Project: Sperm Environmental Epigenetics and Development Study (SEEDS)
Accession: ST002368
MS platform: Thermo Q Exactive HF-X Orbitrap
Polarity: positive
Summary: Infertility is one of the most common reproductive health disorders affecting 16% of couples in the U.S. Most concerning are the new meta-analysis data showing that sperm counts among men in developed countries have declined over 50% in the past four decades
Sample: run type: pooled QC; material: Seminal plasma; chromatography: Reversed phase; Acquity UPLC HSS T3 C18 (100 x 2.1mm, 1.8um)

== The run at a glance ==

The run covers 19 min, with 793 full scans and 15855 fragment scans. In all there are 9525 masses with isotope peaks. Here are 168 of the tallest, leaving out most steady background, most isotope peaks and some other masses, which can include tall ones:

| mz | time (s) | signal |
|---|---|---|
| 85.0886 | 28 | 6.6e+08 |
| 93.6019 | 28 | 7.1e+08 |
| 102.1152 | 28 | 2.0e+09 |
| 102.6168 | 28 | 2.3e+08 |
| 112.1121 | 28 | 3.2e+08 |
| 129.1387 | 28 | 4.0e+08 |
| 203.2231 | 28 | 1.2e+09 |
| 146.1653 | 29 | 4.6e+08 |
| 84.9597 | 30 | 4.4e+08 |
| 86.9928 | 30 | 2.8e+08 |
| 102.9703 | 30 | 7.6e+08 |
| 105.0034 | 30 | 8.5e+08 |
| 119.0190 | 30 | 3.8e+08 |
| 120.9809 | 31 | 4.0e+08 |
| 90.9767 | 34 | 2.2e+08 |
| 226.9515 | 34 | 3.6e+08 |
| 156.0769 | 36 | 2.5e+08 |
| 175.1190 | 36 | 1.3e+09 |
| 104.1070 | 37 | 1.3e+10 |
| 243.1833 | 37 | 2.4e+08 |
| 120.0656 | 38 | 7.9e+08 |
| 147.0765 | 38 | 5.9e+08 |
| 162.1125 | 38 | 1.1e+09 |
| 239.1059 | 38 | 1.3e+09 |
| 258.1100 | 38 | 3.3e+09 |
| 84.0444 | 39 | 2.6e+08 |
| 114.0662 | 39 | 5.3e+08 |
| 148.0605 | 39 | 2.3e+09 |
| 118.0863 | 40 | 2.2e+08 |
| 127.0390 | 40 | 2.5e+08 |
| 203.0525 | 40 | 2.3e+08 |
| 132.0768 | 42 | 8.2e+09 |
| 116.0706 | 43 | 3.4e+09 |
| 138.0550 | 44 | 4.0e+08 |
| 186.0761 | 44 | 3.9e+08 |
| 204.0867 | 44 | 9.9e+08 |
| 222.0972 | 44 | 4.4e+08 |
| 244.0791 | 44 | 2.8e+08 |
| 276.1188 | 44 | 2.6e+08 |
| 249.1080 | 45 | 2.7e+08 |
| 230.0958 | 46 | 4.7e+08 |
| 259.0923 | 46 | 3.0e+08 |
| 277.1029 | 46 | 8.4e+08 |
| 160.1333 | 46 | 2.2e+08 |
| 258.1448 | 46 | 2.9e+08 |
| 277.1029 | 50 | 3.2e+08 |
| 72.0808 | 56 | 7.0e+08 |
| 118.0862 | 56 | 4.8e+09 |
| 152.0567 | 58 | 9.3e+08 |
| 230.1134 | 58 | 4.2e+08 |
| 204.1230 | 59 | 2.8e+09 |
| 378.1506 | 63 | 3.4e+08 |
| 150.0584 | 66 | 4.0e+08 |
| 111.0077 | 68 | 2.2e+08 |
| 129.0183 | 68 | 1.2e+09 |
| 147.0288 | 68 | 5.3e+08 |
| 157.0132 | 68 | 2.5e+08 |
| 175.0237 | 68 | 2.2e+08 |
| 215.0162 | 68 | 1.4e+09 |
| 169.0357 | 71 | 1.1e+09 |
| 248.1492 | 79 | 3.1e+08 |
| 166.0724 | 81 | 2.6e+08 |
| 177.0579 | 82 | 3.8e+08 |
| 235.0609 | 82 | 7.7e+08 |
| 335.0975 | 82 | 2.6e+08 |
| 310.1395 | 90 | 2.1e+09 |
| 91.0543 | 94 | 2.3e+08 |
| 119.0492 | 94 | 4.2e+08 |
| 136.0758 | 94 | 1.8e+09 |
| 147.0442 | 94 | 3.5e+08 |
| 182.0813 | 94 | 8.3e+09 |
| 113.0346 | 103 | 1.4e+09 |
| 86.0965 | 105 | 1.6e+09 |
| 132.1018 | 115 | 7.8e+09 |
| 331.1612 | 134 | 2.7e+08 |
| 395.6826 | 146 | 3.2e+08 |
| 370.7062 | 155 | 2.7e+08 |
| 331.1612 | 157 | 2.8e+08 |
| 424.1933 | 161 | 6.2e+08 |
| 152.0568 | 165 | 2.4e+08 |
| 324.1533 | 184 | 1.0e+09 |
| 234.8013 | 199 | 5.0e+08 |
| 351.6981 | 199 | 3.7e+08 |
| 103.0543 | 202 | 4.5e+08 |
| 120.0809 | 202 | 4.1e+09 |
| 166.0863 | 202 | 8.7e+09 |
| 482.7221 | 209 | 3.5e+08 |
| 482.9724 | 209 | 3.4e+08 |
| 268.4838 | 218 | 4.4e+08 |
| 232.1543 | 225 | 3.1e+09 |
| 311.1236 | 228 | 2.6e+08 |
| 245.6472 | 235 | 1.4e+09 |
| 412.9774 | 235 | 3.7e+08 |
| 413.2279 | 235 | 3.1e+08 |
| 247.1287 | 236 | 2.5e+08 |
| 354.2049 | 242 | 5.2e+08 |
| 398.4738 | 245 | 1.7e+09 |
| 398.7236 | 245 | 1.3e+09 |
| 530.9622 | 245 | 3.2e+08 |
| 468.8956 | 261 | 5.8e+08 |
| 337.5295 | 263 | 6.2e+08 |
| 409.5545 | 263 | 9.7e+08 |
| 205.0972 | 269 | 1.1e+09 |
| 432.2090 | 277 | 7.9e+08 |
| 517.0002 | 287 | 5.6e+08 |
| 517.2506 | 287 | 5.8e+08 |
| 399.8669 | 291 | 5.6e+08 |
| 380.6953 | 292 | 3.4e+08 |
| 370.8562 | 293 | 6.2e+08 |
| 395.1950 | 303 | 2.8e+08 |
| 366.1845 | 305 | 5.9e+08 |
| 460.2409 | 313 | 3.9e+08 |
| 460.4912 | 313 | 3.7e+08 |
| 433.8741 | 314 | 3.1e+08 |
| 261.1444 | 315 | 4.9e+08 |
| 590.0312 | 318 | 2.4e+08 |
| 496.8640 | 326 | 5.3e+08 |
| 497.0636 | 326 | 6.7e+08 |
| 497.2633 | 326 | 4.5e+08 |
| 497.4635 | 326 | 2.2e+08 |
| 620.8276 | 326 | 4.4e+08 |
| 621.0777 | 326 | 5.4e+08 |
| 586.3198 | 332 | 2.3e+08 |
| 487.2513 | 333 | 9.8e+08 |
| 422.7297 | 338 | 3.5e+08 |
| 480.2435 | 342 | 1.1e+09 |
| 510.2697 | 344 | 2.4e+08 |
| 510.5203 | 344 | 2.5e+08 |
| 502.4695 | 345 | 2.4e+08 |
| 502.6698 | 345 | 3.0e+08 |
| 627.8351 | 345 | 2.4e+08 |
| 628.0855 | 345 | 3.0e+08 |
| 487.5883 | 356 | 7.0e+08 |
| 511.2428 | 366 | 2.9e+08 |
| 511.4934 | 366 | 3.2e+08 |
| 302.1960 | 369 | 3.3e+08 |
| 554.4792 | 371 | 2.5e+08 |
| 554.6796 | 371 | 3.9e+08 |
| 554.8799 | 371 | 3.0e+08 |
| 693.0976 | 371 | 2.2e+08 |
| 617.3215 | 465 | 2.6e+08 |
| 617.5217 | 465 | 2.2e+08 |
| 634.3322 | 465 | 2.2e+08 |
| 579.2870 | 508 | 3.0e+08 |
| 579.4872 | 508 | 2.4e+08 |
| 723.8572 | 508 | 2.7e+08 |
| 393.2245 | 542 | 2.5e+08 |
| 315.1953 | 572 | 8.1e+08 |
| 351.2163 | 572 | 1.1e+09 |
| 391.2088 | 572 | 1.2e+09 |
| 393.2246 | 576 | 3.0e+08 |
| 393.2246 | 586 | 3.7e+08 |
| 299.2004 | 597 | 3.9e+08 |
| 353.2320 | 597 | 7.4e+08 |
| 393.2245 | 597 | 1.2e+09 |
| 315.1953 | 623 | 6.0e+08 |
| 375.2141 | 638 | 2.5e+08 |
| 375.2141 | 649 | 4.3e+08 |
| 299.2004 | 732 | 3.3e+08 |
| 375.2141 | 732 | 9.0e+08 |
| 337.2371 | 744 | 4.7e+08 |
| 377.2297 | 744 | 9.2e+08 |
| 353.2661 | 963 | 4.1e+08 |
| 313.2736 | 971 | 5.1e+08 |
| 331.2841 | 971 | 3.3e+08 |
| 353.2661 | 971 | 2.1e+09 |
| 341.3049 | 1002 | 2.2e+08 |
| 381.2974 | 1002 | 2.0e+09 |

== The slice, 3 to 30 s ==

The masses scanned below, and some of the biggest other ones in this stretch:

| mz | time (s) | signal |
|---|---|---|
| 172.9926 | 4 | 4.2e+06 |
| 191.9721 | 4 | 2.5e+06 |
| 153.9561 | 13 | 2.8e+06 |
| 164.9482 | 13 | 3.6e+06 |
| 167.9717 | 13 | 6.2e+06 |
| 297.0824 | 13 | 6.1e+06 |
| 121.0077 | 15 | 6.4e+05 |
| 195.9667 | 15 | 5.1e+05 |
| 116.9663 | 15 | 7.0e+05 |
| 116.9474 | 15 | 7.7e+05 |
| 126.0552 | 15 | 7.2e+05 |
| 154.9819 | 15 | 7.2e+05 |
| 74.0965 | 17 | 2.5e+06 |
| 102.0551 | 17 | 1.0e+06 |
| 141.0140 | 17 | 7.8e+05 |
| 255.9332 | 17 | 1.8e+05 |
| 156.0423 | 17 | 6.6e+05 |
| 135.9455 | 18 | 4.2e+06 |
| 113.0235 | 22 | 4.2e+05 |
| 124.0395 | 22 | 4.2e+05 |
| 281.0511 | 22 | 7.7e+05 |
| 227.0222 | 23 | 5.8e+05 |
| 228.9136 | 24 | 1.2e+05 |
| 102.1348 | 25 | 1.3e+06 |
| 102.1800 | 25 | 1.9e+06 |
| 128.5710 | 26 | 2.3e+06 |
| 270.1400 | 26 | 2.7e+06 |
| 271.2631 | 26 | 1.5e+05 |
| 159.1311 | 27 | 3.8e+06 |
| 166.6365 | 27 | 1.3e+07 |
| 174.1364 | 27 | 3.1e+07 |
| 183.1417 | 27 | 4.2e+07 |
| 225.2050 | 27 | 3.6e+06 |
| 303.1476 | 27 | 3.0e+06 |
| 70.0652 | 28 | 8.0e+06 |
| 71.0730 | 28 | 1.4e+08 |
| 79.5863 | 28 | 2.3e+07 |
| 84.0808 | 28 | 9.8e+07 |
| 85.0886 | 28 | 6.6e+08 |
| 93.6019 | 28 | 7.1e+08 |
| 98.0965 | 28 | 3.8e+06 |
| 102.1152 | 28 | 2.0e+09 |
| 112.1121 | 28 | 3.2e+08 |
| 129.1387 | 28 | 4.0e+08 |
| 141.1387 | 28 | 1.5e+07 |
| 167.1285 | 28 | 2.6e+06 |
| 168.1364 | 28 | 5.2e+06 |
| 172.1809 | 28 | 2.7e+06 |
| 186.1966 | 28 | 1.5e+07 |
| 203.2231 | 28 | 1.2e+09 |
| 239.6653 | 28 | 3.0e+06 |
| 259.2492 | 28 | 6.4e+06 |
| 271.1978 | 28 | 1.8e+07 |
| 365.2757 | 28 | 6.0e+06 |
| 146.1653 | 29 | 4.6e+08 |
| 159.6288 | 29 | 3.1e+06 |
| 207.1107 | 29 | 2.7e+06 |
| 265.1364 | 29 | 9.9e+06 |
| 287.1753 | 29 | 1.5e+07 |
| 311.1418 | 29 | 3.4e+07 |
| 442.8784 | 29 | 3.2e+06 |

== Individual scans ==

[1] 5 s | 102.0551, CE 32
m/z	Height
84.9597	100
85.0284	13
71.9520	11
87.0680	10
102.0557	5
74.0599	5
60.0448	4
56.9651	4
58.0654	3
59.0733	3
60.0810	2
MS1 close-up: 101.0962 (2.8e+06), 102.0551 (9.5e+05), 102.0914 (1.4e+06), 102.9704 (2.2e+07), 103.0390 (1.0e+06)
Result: Ion formula C4H8NO2+; adduct and structure open. Some main peaks are unassigned, so the spectrum may be mixed. The spectrum may be mixed.

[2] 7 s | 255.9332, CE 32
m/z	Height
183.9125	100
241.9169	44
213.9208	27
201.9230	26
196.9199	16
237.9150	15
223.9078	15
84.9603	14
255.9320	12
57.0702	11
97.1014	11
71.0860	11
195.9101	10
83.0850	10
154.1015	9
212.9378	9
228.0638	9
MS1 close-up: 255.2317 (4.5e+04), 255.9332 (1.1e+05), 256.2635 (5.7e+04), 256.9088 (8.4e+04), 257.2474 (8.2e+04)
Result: Unknown. The spectrum may be mixed.

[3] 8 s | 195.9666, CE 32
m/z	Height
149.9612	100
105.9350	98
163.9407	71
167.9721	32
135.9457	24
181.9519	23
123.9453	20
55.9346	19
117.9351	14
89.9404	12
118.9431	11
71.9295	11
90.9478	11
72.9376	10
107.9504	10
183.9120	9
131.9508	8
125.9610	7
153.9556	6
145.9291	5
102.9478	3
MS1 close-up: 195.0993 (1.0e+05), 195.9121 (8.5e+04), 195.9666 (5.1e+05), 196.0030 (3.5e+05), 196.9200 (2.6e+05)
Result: Reads as inorganic or metal-containing ion. Estimated probability 0.80. The spectrum may be mixed.

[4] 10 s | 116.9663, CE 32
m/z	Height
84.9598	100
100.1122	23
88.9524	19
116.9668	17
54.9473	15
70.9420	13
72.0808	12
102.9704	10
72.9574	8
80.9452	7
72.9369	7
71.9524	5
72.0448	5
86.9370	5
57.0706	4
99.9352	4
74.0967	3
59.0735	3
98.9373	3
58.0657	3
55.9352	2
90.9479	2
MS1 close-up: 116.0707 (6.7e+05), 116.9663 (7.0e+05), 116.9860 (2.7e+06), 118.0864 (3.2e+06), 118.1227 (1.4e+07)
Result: Reads as inorganic or metal-containing ion. Estimated probability 0.80. The spectrum may be mixed.

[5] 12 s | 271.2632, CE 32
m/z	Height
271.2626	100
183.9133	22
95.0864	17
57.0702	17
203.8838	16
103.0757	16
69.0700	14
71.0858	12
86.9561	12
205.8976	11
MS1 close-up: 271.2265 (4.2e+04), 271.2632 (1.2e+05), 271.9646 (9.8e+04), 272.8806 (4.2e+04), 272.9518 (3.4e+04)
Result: Ion C17H35O2+, likely [M+H]+ of C17H34O2; structure open. Estimated probability 0.96. Likely class: Fatty Acyls. The spectrum may be mixed.
Peaks: m/z 271.2626 C17H35O2+ precursor; m/z 103.0757 C5H11O2+; m/z 95.0864 C7H11+; m/z 71.0858 C5H11+; m/z 69.0700 C5H9+; m/z 57.0702 C4H9+
Possible structures for C17H34O2 [M+H]+ (probability): Methyl hexadecanoate, CCCCCCCCCCCCCCCC(=O)OC, p=5%; FA 17:0, CCCCCCCCCCCCCCCCC(=O)O, p=4%; not listed, p=91%

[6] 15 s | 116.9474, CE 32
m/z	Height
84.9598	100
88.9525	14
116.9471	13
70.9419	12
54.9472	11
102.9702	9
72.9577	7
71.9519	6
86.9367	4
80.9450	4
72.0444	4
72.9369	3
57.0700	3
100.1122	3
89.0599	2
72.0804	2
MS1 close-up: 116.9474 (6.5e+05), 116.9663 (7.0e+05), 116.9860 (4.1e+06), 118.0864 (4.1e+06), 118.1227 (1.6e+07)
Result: Reads as inorganic or metal-containing ion. Estimated probability 0.80. The spectrum may be mixed.

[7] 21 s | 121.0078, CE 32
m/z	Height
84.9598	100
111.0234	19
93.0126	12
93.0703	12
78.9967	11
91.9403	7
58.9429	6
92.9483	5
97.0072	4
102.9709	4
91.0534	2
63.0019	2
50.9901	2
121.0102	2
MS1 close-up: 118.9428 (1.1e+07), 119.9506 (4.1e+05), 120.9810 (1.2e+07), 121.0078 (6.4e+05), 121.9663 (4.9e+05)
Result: Probably not a sample metabolite as such: calcium adduct ion, CaC4H5N2+. This scan alone may not settle the call. Estimated probability 0.90. The spectrum may be mixed.

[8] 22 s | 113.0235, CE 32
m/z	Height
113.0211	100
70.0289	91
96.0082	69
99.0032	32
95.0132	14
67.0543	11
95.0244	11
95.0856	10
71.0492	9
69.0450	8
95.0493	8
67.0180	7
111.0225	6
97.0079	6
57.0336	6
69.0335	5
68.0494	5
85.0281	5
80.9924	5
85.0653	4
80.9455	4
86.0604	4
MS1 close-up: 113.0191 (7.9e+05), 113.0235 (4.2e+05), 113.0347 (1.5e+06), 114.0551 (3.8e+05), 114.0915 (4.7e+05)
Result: Ion formula probably C5H5O3+. The spectrum may be mixed.

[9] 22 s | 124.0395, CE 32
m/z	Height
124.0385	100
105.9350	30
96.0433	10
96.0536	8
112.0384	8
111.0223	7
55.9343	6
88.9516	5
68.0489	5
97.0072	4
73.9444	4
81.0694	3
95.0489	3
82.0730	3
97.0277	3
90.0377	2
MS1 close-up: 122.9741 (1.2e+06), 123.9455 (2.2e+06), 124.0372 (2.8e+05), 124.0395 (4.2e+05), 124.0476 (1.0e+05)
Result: Ion formula probably C6H6NO2+. The call may need more than this one scan. The spectrum may be mixed.

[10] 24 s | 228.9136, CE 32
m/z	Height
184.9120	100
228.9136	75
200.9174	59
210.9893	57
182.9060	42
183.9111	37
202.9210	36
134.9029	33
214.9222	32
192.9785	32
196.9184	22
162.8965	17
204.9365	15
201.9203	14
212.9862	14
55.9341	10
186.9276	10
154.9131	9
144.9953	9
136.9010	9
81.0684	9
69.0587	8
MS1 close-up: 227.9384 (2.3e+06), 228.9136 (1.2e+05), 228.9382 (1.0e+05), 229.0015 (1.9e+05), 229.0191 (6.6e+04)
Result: Reads as inorganic or metal-containing ion. Estimated probability 0.80. The spectrum may be mixed.

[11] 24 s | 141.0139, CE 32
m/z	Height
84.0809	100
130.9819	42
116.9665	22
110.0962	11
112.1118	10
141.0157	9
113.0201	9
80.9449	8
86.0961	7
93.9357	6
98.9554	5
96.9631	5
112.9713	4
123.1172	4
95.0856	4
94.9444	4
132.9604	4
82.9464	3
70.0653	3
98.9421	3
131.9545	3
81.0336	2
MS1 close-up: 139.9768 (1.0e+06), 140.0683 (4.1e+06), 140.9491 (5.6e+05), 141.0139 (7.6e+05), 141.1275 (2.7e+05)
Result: Reads as inorganic or metal-containing ion. This scan alone may not settle the call. Estimated probability 0.78. The spectrum may be mixed.

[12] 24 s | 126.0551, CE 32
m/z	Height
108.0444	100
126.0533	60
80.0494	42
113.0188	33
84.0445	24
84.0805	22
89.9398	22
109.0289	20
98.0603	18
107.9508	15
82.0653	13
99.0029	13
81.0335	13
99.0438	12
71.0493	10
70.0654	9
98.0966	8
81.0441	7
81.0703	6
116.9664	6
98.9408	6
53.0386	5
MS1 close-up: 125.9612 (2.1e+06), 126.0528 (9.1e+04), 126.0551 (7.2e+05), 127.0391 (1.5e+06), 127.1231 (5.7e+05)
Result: Losses from the precursor: H2O to 108.0444, CH2O2 to 80.0494. By mass alone: 109.0289 C6H5O2+, 108.0444 C6H6NO+, 99.0438 C5H7O2+, 98.0603 C5H8NO+, 84.0445 C4H6NO+, 82.0653 C5H8N+, 81.0335 C5H5O+, 80.0494 C5H6N+, 71.0493 C4H7O+, 70.0654 C4H8N+, 53.0386 C4H5+. Possible markers: 84.0445 (glutamate or glutamine fragment). The spectrum may be mixed.

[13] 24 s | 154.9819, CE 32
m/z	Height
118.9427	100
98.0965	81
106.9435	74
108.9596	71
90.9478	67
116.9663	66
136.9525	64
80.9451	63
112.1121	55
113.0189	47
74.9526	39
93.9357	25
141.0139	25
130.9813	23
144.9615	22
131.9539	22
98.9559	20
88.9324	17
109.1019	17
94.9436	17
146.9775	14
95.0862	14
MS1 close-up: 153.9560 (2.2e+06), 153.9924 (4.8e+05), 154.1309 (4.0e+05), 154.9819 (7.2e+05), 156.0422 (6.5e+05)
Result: Reads as inorganic or metal-containing ion. Estimated probability 0.80. The spectrum may be mixed.

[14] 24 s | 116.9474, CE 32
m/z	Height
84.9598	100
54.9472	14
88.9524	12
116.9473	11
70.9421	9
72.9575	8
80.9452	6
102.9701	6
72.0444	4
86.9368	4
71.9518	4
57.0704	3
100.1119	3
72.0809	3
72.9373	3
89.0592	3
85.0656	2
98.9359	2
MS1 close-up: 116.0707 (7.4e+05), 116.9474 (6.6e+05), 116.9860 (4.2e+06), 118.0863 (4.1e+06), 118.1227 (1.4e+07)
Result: Reads as inorganic or metal-containing ion. Estimated probability 0.80. The spectrum may be mixed.

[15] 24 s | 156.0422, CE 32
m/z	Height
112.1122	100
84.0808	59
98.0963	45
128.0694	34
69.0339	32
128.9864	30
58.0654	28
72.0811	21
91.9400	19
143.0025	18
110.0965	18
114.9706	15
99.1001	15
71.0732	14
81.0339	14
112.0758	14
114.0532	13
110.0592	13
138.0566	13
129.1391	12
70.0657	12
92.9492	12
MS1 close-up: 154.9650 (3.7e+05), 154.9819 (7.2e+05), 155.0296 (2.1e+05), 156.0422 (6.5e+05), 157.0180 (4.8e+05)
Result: Ion formula probably C5H11KNO2+. The call may need more than this one scan. Some main peaks are unassigned, so the spectrum may be mixed.

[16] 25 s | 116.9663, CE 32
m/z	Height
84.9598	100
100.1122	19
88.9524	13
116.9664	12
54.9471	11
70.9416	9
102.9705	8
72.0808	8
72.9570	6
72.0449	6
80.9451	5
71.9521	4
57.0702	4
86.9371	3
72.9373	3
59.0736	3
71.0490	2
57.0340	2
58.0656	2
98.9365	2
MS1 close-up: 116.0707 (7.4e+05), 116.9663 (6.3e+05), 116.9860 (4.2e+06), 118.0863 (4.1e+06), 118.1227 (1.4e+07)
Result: Reads as inorganic or metal-containing ion. Estimated probability 0.80. The spectrum may be mixed.

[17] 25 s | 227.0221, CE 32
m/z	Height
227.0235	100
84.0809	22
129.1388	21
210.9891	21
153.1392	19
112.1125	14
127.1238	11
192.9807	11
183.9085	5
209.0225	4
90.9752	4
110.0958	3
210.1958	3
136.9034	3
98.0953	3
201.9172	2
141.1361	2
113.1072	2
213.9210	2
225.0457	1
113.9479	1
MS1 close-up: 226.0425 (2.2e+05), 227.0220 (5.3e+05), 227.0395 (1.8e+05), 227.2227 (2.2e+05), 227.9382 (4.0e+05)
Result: Reads as inorganic or metal-containing ion. This scan alone may not settle the call. Estimated probability 0.78.

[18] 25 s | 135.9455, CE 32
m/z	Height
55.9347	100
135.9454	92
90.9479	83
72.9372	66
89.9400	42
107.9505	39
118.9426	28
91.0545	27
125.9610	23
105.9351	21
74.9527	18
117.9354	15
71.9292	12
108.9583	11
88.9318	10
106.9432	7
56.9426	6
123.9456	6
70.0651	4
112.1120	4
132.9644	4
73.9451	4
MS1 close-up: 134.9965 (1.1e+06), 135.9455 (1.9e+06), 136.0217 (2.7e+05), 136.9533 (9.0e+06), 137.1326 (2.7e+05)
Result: Reads as inorganic or metal-containing ion. Estimated probability 0.80.

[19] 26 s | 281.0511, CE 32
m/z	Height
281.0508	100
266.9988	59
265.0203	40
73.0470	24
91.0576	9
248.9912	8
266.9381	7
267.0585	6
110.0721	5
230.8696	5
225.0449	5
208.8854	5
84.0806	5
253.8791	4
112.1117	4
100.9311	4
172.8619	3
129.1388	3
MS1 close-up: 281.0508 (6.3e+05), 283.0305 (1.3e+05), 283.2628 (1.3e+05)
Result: Reads as siloxane background ion. Estimated probability 0.95.

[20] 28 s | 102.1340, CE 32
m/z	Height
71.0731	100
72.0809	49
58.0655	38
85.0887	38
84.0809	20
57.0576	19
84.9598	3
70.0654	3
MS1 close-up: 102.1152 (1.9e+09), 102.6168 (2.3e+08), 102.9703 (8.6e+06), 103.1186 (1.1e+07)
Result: Unknown. The spectrum may be mixed.

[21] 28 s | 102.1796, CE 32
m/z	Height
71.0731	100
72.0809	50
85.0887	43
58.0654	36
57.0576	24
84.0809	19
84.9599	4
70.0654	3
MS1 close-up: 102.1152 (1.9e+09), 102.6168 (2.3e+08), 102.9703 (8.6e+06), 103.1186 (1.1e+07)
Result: Unknown. The spectrum may be mixed.

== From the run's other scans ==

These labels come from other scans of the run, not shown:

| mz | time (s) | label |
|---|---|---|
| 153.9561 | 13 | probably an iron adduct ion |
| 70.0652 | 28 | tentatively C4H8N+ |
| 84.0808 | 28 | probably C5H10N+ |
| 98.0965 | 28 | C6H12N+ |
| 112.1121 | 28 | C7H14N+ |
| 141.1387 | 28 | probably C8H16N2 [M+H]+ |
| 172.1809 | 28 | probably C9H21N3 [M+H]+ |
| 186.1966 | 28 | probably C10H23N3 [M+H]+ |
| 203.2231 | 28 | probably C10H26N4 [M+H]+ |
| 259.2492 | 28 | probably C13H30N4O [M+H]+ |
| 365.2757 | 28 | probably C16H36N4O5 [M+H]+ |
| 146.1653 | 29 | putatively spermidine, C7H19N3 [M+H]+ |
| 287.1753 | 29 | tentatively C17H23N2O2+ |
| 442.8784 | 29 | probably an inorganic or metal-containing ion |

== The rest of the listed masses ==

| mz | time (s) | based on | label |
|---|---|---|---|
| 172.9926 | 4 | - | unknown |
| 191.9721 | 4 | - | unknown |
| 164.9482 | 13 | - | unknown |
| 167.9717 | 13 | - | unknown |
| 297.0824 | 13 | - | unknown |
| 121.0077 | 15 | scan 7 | probably a calcium adduct ion |
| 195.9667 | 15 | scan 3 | probably an inorganic or metal-containing ion |
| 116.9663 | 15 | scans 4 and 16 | probably an inorganic or metal-containing ion |
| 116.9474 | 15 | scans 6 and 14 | probably an inorganic or metal-containing ion |
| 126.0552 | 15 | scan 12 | unknown |
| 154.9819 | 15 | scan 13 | probably an inorganic or metal-containing ion |
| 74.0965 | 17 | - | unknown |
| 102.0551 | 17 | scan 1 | probably C4H8NO2+ (the spectrum may be mixed) |
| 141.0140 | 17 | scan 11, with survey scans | probably an isotope peak of 139.0183 |
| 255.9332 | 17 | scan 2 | unknown |
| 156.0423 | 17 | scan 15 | tentatively C5H11KNO2+ (the spectrum may be mixed) |
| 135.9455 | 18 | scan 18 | probably an inorganic or metal-containing ion |
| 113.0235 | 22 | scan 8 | tentatively C5H5O3+ (the spectrum may be mixed) |
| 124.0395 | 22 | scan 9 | tentatively C6H6NO2+ (the spectrum may be mixed) |
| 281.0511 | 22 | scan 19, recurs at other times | probably a siloxane background ion (perhaps background, or a peak's tail) |
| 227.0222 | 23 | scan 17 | probably an inorganic or metal-containing ion |
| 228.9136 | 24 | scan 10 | probably an inorganic or metal-containing ion |
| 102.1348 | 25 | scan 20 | unknown |
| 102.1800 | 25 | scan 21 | unknown |
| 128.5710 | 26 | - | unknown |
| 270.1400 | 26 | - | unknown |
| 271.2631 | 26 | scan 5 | probably C17H34O2 [M+H]+ (the spectrum may be mixed) |
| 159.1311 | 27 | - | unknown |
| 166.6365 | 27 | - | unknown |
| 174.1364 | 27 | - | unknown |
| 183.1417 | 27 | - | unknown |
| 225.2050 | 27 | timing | probably [M+Na]+ of the molecule that gives 203.2231 (C10H26N4) |
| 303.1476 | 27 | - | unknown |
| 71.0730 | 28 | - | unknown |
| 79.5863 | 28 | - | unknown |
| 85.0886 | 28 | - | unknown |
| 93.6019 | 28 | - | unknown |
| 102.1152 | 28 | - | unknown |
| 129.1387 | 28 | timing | probably [M+H-NH3]+ of the molecule that gives 146.1653 (putatively spermidine) |
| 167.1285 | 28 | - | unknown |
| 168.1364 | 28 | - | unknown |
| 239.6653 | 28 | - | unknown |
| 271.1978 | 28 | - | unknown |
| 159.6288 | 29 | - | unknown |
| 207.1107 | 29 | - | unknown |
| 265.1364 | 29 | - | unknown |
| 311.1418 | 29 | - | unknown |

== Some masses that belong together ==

- At 28 s, 2 masses probably come from one molecule, C10H26N4: 203.2231 [M+H]+ and 225.2050 [M+Na]+.
- At 29 s, 2 masses probably come from one molecule, putatively spermidine (C7H19N3): 146.1653 [M+H]+ and 129.1387 [M+H-NH3]+.